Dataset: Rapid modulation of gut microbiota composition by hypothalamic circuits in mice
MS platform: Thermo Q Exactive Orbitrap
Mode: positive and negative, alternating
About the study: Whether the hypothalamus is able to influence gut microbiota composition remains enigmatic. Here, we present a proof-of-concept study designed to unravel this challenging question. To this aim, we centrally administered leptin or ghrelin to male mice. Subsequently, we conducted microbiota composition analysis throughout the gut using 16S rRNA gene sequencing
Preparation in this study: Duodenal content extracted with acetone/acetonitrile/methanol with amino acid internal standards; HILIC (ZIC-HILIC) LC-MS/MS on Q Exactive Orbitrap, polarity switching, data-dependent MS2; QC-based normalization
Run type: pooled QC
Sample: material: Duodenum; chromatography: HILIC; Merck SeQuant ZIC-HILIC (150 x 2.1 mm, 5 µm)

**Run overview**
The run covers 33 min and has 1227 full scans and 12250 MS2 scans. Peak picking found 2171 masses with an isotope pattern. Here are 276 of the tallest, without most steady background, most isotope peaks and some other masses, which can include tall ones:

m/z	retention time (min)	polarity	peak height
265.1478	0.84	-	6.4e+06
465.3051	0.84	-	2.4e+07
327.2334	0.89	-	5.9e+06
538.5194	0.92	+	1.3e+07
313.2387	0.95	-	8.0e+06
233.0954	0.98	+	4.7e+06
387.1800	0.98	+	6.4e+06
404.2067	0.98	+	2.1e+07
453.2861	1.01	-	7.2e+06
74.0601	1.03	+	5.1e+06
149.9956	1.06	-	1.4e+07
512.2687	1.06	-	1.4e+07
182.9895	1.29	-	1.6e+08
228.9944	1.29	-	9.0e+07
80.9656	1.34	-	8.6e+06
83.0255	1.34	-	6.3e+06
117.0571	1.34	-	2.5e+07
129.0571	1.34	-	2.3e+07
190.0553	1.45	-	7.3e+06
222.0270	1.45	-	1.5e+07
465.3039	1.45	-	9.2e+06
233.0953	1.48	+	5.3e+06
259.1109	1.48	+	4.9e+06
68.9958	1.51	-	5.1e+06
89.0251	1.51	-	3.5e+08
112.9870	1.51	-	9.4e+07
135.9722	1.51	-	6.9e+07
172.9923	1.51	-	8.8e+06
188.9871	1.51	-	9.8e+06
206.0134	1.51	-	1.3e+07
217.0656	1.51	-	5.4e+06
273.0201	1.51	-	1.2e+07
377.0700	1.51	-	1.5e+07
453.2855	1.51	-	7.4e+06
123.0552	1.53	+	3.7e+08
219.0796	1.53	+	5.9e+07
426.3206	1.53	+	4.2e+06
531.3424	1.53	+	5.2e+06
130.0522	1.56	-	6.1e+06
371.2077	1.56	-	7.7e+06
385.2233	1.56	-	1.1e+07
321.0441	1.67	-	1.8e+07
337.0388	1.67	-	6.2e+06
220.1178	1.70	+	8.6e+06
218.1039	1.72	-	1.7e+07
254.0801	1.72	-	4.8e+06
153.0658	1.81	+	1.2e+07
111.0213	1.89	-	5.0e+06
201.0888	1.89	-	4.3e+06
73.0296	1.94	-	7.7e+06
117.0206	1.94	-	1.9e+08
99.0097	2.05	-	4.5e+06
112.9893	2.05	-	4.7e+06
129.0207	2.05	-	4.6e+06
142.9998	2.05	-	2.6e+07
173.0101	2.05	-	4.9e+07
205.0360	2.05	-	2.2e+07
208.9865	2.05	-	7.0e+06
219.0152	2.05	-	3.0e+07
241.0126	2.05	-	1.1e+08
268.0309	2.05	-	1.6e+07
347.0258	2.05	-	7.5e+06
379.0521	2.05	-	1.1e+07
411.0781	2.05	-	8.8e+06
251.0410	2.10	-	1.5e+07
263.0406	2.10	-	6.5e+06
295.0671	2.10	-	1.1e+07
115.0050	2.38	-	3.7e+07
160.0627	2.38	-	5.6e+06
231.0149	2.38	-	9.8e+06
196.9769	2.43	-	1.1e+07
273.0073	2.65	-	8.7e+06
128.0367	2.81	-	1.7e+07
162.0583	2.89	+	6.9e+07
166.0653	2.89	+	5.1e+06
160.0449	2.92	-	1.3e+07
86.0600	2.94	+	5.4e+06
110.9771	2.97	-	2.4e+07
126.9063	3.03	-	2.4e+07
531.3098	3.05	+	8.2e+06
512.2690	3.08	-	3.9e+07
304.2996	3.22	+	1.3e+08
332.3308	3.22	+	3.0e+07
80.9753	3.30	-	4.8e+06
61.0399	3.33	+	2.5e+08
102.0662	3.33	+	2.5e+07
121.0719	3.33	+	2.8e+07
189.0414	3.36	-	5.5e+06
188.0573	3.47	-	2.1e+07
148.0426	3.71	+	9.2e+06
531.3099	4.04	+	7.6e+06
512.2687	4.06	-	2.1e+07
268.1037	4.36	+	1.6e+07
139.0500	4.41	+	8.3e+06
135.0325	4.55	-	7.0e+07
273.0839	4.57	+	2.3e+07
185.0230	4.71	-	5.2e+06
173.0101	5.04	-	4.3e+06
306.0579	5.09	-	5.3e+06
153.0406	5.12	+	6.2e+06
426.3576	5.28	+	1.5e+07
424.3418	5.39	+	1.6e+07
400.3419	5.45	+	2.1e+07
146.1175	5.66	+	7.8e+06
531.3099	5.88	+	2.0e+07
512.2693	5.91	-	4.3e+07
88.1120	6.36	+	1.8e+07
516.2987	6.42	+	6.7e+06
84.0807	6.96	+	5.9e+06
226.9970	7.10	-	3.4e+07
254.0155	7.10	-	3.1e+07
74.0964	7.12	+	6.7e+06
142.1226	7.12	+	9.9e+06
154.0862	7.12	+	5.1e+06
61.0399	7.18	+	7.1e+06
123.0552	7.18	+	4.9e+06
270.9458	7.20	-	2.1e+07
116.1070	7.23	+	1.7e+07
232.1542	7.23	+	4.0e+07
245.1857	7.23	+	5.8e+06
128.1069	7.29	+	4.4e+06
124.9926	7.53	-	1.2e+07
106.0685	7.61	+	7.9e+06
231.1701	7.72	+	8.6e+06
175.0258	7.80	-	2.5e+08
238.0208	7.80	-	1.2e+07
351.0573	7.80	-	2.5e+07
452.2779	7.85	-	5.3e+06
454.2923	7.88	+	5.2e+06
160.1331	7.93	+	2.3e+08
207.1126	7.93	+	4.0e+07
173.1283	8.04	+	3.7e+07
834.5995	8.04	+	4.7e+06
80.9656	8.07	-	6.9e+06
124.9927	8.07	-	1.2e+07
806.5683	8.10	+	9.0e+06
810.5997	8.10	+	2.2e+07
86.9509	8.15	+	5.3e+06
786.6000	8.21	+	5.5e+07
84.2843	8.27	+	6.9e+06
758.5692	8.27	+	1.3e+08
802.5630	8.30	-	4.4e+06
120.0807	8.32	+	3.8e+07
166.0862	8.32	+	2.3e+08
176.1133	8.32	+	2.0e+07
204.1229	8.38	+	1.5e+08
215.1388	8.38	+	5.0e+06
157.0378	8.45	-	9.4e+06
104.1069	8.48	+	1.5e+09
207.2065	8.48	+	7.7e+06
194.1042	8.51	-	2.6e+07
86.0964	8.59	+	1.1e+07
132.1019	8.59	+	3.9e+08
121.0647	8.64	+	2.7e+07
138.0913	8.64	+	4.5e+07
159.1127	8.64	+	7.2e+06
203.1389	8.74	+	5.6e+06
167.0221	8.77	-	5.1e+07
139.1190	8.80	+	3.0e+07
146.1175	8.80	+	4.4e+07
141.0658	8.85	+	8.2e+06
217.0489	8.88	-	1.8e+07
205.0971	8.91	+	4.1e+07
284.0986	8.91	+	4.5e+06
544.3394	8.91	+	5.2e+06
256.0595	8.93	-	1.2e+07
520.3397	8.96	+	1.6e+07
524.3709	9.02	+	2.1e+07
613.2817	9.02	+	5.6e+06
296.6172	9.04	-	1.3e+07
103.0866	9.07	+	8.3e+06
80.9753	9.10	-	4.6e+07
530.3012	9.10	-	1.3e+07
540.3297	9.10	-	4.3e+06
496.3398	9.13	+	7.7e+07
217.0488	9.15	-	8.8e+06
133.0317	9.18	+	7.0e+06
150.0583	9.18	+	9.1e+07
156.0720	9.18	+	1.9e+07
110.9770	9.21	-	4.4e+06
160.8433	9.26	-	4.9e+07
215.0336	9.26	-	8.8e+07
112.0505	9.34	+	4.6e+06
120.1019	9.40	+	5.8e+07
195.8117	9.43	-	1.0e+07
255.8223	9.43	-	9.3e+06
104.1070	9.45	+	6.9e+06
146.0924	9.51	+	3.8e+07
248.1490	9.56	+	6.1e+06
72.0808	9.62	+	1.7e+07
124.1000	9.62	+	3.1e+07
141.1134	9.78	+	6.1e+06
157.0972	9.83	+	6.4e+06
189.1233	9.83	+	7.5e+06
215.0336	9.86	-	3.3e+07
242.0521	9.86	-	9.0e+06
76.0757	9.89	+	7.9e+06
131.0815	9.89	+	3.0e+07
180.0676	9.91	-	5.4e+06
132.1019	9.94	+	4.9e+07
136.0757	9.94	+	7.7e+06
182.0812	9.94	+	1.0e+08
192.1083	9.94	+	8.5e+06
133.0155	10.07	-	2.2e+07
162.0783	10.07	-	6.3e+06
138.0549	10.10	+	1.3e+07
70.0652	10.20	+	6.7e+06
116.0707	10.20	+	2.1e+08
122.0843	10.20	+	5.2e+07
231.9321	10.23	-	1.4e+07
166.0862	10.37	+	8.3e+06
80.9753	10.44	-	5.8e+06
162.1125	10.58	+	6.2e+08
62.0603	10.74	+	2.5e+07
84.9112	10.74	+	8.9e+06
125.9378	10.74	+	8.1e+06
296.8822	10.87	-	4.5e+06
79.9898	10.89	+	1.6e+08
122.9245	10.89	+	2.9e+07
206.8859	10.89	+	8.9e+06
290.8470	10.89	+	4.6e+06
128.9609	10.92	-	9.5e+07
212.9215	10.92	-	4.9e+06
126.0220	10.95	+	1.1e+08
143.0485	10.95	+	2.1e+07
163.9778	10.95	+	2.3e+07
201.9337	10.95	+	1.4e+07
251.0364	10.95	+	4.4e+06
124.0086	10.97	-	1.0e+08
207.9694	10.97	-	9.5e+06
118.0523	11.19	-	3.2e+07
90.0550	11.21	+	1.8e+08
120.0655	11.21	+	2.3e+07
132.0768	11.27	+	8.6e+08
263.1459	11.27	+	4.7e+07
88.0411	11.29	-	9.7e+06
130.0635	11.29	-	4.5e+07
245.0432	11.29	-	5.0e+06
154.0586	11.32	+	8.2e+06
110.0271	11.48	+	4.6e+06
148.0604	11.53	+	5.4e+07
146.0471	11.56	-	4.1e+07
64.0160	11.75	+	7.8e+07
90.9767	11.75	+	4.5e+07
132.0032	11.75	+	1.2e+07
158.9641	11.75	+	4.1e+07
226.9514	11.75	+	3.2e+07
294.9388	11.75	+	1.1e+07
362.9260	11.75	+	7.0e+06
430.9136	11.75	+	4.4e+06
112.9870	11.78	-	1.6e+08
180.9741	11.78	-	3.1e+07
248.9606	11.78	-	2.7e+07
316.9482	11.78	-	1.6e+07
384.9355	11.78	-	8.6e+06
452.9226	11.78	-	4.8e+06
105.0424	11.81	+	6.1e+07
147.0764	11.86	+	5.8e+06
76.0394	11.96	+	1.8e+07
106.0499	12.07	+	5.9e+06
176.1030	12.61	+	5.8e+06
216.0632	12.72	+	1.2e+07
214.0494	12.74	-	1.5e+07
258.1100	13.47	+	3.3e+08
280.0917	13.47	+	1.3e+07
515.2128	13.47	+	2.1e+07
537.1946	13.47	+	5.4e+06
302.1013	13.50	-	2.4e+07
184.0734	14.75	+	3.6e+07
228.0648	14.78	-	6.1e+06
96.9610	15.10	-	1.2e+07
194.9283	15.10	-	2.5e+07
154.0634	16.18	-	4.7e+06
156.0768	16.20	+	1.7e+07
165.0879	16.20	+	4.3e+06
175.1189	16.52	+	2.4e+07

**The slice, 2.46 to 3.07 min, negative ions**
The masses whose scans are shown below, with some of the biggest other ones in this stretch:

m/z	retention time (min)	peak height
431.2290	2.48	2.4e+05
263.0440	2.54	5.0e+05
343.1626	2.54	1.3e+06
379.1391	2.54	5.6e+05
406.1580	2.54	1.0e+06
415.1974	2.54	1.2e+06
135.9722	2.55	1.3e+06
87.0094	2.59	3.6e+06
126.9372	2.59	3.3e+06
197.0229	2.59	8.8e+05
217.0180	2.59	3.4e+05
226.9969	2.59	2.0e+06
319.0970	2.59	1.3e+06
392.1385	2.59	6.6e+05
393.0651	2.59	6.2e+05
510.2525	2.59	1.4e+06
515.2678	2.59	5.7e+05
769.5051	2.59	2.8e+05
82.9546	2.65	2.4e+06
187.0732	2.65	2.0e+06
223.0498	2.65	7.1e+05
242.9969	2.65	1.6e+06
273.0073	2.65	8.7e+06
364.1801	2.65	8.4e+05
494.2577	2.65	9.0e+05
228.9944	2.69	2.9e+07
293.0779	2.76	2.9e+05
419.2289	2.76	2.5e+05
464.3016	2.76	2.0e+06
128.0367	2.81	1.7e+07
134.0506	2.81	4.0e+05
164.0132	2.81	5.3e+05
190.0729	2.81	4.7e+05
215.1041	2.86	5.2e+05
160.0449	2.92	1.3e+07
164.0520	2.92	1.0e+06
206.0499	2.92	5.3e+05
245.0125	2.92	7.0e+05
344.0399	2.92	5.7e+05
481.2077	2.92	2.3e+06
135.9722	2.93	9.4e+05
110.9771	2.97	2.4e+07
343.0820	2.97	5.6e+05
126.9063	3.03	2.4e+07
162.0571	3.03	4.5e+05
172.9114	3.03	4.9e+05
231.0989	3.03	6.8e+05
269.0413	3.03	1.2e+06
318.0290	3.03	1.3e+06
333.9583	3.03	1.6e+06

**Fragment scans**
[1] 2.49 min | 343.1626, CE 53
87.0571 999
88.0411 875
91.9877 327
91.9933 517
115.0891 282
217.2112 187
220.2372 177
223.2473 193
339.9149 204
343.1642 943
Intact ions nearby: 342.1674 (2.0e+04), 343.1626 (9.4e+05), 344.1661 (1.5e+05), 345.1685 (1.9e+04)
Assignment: Composition C14H23N4O6-; not identified further. A better scan would help confirm this.

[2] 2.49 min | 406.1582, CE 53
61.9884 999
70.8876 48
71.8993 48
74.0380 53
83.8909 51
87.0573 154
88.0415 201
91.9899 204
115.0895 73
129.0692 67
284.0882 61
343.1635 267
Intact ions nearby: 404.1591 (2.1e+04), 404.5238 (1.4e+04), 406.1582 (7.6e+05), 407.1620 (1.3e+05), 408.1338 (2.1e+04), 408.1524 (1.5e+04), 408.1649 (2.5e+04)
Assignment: Comes out with scan 1, and the two masses fit one molecule, C14H24N4O6, as [M-H]- there and [M+NO3]- here. Without that clue: No confident formula. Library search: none.

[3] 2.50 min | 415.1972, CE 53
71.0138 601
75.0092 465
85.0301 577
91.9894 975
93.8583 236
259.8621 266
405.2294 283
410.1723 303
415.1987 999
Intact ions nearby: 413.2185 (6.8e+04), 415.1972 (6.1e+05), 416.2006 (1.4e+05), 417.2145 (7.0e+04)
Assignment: Composition C20H31O9-; not identified further. A better scan would help confirm this.

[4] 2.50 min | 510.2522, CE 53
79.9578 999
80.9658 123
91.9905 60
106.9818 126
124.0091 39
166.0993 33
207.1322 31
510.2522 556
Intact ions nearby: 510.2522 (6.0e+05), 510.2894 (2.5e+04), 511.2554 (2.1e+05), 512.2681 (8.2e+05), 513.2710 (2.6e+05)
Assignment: Ion formula probably C26H40NO7S-. Class: Steroids and steroid derivatives.
Peak formulas, by exact mass: 510.2522: C26H40NO7S- (precursor); 106.9818: C2H3O3S-; 80.9658: HO3S-

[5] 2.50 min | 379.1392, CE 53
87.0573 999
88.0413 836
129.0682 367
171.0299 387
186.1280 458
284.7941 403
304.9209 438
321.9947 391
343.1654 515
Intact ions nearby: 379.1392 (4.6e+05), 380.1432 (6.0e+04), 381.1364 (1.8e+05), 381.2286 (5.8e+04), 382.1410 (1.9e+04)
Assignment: Appears at about the same time as scan 1, and together they fit one molecule, C14H24N4O6, as [M-H]- there and [M+Cl]- here. So this ion is probably C14H24ClN4O6-.

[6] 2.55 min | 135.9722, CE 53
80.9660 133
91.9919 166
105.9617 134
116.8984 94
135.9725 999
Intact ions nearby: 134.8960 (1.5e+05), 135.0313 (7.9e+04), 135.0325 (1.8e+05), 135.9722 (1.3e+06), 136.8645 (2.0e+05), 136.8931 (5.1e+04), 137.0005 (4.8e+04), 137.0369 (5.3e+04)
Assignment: Reads as inorganic or metal-containing ion. A better scan would help confirm this.

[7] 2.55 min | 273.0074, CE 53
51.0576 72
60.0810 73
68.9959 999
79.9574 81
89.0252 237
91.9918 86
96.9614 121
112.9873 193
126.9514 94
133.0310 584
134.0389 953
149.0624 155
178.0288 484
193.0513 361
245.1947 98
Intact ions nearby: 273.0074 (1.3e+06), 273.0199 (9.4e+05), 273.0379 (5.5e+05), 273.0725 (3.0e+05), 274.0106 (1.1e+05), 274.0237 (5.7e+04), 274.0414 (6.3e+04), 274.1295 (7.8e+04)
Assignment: Ion C10H9O7S-, likely [M-H]- of C10H10O7S; structure open. Some main peaks are unassigned, so the spectrum may be mixed. The spectrum may be mixed.

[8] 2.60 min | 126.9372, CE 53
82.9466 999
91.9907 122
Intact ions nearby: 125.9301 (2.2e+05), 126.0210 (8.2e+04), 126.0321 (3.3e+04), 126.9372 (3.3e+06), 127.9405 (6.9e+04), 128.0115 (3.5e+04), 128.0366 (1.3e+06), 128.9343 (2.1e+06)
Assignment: Reads as inorganic or metal-containing ion. A better scan would help confirm this.

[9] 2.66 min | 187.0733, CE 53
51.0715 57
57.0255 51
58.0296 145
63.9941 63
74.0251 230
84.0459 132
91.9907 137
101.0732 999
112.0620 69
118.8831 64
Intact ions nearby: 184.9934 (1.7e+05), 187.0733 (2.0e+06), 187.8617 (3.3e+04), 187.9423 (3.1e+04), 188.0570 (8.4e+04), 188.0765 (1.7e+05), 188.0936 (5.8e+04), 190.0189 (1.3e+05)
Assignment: Losses from the precursor: C3H2O3 to 101.0732, C5H7NO3 to 58.0296. No confident formula. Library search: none.

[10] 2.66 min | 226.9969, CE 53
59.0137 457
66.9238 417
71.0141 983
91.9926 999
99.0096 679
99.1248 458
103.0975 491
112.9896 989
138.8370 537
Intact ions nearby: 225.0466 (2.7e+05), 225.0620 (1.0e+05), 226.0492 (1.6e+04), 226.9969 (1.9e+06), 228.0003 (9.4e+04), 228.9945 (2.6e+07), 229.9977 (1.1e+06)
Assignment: Likely magnesium adduct ion: MgC8H8O4Cl-.

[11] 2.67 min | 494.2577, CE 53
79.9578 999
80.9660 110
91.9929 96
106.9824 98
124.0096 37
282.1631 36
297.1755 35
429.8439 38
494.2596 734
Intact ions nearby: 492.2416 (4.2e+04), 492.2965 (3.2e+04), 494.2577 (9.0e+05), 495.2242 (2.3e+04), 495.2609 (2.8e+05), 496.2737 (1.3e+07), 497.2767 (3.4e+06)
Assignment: Ion C26H40NO6S-, likely [M-H]- of C26H41NO6S; structure open. Class: Steroids and steroid derivatives.
Chance of each structure for C26H41NO6S [M-H]-: CC(=CCC(=O)NCCS(=O)(=O)O)C1CCC2C3C(O)CC4CC(=O)CCC4(C)C3CCC12C, p=6%; CC(CCC(=O)NCCS(=O)(=O)O)C1CCC2C3C=CC4CC(=O)CCC4(C)C3CC(O)C12C (in silico), p=4%; not listed, p=90%
Peak formulas, by exact mass: 494.2596: C26H40NO6S- (precursor); 80.9660: HO3S-

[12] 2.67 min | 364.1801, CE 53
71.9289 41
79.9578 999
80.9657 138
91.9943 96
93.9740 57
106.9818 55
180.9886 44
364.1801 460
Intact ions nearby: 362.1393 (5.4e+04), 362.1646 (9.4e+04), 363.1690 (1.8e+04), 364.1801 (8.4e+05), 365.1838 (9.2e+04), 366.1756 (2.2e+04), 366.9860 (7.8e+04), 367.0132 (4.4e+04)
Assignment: Ion formula probably C16H30NO6S-.
Chance of each structure for C16H31NO6S [M-H]-: O=C(O)CCCCCCCCCCCCC(=O)NCCS(=O)(=O)O (in silico), p=10%; not listed, p=90%
Peak formulas, by exact mass: 364.1801: C16H30NO6S- (precursor); 106.9818: C2H3O3S-; 80.9657: HO3S-

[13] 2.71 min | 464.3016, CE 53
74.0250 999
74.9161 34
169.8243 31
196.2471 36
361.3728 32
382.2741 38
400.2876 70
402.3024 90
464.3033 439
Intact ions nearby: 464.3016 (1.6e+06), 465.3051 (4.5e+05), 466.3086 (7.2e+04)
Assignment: Ion C26H42NO6-, likely [M-H]- of C26H43NO6; structure open. Class: Steroids and steroid derivatives.
Chance of each structure for C26H43NO6 [M-H]-: glycohyocholic acid, CC(CCC(=O)NCC(=O)O)C1CCC2C3C(O)C(O)C4CC(O)CCC4(C)C3CCC12C, p=16%; glycocholic acid, CC(CCC(=O)NCC(=O)O)C1CCC2C3C(O)CC4CC(O)CCC4(C)C3CC(O)C12C, p=15%; CC(CCC(=O)NCC(=O)O)C1CCC2C3(O)CCC4CC(O)CCC4(C)C3CC(O)C12C, p=3%; not listed, p=66%
Peak formulas, by exact mass: 464.3033: C26H42NO6- (precursor); 402.3024: C25H40NO3- loss of CH2O3; 74.0250: C2H4NO2-

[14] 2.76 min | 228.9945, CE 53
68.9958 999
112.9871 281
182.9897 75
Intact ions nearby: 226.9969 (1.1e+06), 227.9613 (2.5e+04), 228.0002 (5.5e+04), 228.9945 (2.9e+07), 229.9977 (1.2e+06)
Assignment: Ion formula probably C4H3F6O4-.
Peak formulas, by exact mass: 182.9897: C3HF6O2- loss of CH2O2; 68.9958: CF3- loss of C3H3F3O4

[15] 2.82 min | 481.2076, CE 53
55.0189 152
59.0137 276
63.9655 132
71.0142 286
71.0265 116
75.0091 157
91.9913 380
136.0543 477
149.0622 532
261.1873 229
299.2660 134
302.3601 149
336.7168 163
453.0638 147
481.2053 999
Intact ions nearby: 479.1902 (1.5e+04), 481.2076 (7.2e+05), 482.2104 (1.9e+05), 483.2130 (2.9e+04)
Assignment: No confident formula. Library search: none.

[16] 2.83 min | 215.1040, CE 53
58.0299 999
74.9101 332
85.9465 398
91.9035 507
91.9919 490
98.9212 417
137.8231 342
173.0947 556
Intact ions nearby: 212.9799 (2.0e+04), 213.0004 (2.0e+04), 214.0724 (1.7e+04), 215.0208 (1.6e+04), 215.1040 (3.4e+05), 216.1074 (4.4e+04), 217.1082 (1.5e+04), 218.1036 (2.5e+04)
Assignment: Ion formula probably C9H15N2O4-. A better scan would help confirm this. Some main peaks are unassigned, so the spectrum may be mixed.

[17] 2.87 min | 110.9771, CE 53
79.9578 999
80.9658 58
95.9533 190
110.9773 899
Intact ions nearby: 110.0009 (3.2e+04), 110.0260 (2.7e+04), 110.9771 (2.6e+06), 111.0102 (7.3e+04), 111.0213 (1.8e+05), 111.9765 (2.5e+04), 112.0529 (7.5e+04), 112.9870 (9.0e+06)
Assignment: Reads as inorganic or metal-containing ion.

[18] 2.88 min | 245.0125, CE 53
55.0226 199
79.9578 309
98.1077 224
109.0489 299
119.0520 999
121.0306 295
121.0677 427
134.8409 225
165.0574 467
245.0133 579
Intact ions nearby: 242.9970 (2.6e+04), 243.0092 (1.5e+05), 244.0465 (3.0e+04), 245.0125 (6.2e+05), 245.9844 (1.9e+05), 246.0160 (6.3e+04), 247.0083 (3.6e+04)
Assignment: Composition C9H9O6S-; not identified further. Some main peaks are unassigned, so the spectrum may be mixed.

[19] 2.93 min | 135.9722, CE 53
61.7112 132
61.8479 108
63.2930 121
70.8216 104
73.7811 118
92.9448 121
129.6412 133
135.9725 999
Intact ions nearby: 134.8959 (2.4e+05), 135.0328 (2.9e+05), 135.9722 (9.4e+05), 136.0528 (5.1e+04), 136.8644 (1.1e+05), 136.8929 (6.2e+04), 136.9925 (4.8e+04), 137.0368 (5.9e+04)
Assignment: Reads as inorganic or metal-containing ion. A better scan would help confirm this.

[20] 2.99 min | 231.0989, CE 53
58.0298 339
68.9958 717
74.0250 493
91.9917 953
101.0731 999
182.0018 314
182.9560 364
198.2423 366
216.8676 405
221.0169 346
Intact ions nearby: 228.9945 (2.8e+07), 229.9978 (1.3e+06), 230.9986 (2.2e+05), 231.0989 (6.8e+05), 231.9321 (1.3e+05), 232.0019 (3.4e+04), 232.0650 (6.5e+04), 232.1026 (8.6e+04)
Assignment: Ion C9H15N2O5-, likely [M-H]- of C9H16N2O5; structure open.

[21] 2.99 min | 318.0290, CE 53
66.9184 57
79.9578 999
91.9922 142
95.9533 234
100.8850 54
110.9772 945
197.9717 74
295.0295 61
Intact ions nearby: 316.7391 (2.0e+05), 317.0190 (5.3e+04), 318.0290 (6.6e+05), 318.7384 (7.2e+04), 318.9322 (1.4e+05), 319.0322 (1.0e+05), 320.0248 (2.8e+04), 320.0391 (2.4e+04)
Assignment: Reads as inorganic or metal-containing ion.

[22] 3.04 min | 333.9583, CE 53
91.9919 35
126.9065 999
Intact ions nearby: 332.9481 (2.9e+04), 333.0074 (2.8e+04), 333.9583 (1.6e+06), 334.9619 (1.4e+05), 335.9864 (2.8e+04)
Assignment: Reads as inorganic or metal-containing ion.

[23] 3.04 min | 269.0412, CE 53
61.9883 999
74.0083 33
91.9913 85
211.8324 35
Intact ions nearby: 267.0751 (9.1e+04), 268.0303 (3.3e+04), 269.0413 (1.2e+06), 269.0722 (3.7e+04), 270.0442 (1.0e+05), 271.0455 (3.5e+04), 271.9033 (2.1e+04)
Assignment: Ion formula probably C10H9N2O7-.

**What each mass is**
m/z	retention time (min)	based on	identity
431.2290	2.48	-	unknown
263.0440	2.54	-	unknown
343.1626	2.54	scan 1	probably C14H23N4O6-, which with 379.1391 and 406.1580 fits [M-H]- of C14H24N4O6
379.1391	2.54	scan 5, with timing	probably [M+Cl]- of the molecule that gives 343.1626 (C14H24N4O6)
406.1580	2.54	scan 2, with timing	probably [M+NO3]- of the molecule that gives 343.1626 (C14H24N4O6)
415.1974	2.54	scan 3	probably C20H31O9-
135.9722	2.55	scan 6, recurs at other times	probably an inorganic or metal-containing ion (perhaps background, or a peak's tail)
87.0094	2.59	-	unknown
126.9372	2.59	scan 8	probably an inorganic or metal-containing ion
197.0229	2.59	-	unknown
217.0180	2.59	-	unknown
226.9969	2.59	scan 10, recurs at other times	probably a magnesium adduct ion (perhaps background, or a peak's tail)
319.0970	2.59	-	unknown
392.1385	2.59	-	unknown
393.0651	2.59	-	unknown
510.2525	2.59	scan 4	tentatively C26H40NO7S-
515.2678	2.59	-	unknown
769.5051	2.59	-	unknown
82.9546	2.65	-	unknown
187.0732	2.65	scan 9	unknown
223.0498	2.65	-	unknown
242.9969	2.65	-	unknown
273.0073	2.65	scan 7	probably C10H10O7S [M-H]- (the spectrum may be mixed)
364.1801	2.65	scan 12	tentatively C16H30NO6S-
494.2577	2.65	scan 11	probably C26H41NO6S [M-H]-
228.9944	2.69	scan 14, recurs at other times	tentatively C4H3F6O4- (perhaps background, or a peak's tail)
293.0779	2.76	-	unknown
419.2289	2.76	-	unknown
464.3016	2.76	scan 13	probably C26H43NO6 [M-H]-
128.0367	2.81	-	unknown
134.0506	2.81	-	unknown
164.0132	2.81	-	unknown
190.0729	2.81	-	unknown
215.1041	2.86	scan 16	tentatively C9H15N2O4- (the spectrum may be mixed)
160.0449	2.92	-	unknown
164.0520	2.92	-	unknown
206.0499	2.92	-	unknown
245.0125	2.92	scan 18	probably C9H9O6S- (the spectrum may be mixed)
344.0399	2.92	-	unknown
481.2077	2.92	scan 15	unknown
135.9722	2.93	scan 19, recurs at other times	probably an inorganic or metal-containing ion (perhaps background, or a peak's tail)
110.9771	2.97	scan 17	probably an inorganic or metal-containing ion
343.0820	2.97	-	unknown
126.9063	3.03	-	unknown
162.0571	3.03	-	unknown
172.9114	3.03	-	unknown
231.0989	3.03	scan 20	probably C9H16N2O5 [M-H]-
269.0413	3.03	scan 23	tentatively C10H9N2O7-
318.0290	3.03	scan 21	probably an inorganic or metal-containing ion
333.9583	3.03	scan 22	probably an inorganic or metal-containing ion

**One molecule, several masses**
- At 2.54 min, 3 masses probably come from one molecule, C14H24N4O6: 343.1626 [M-H]-, 379.1391 [M+Cl]- and 406.1580 [M+NO3]-.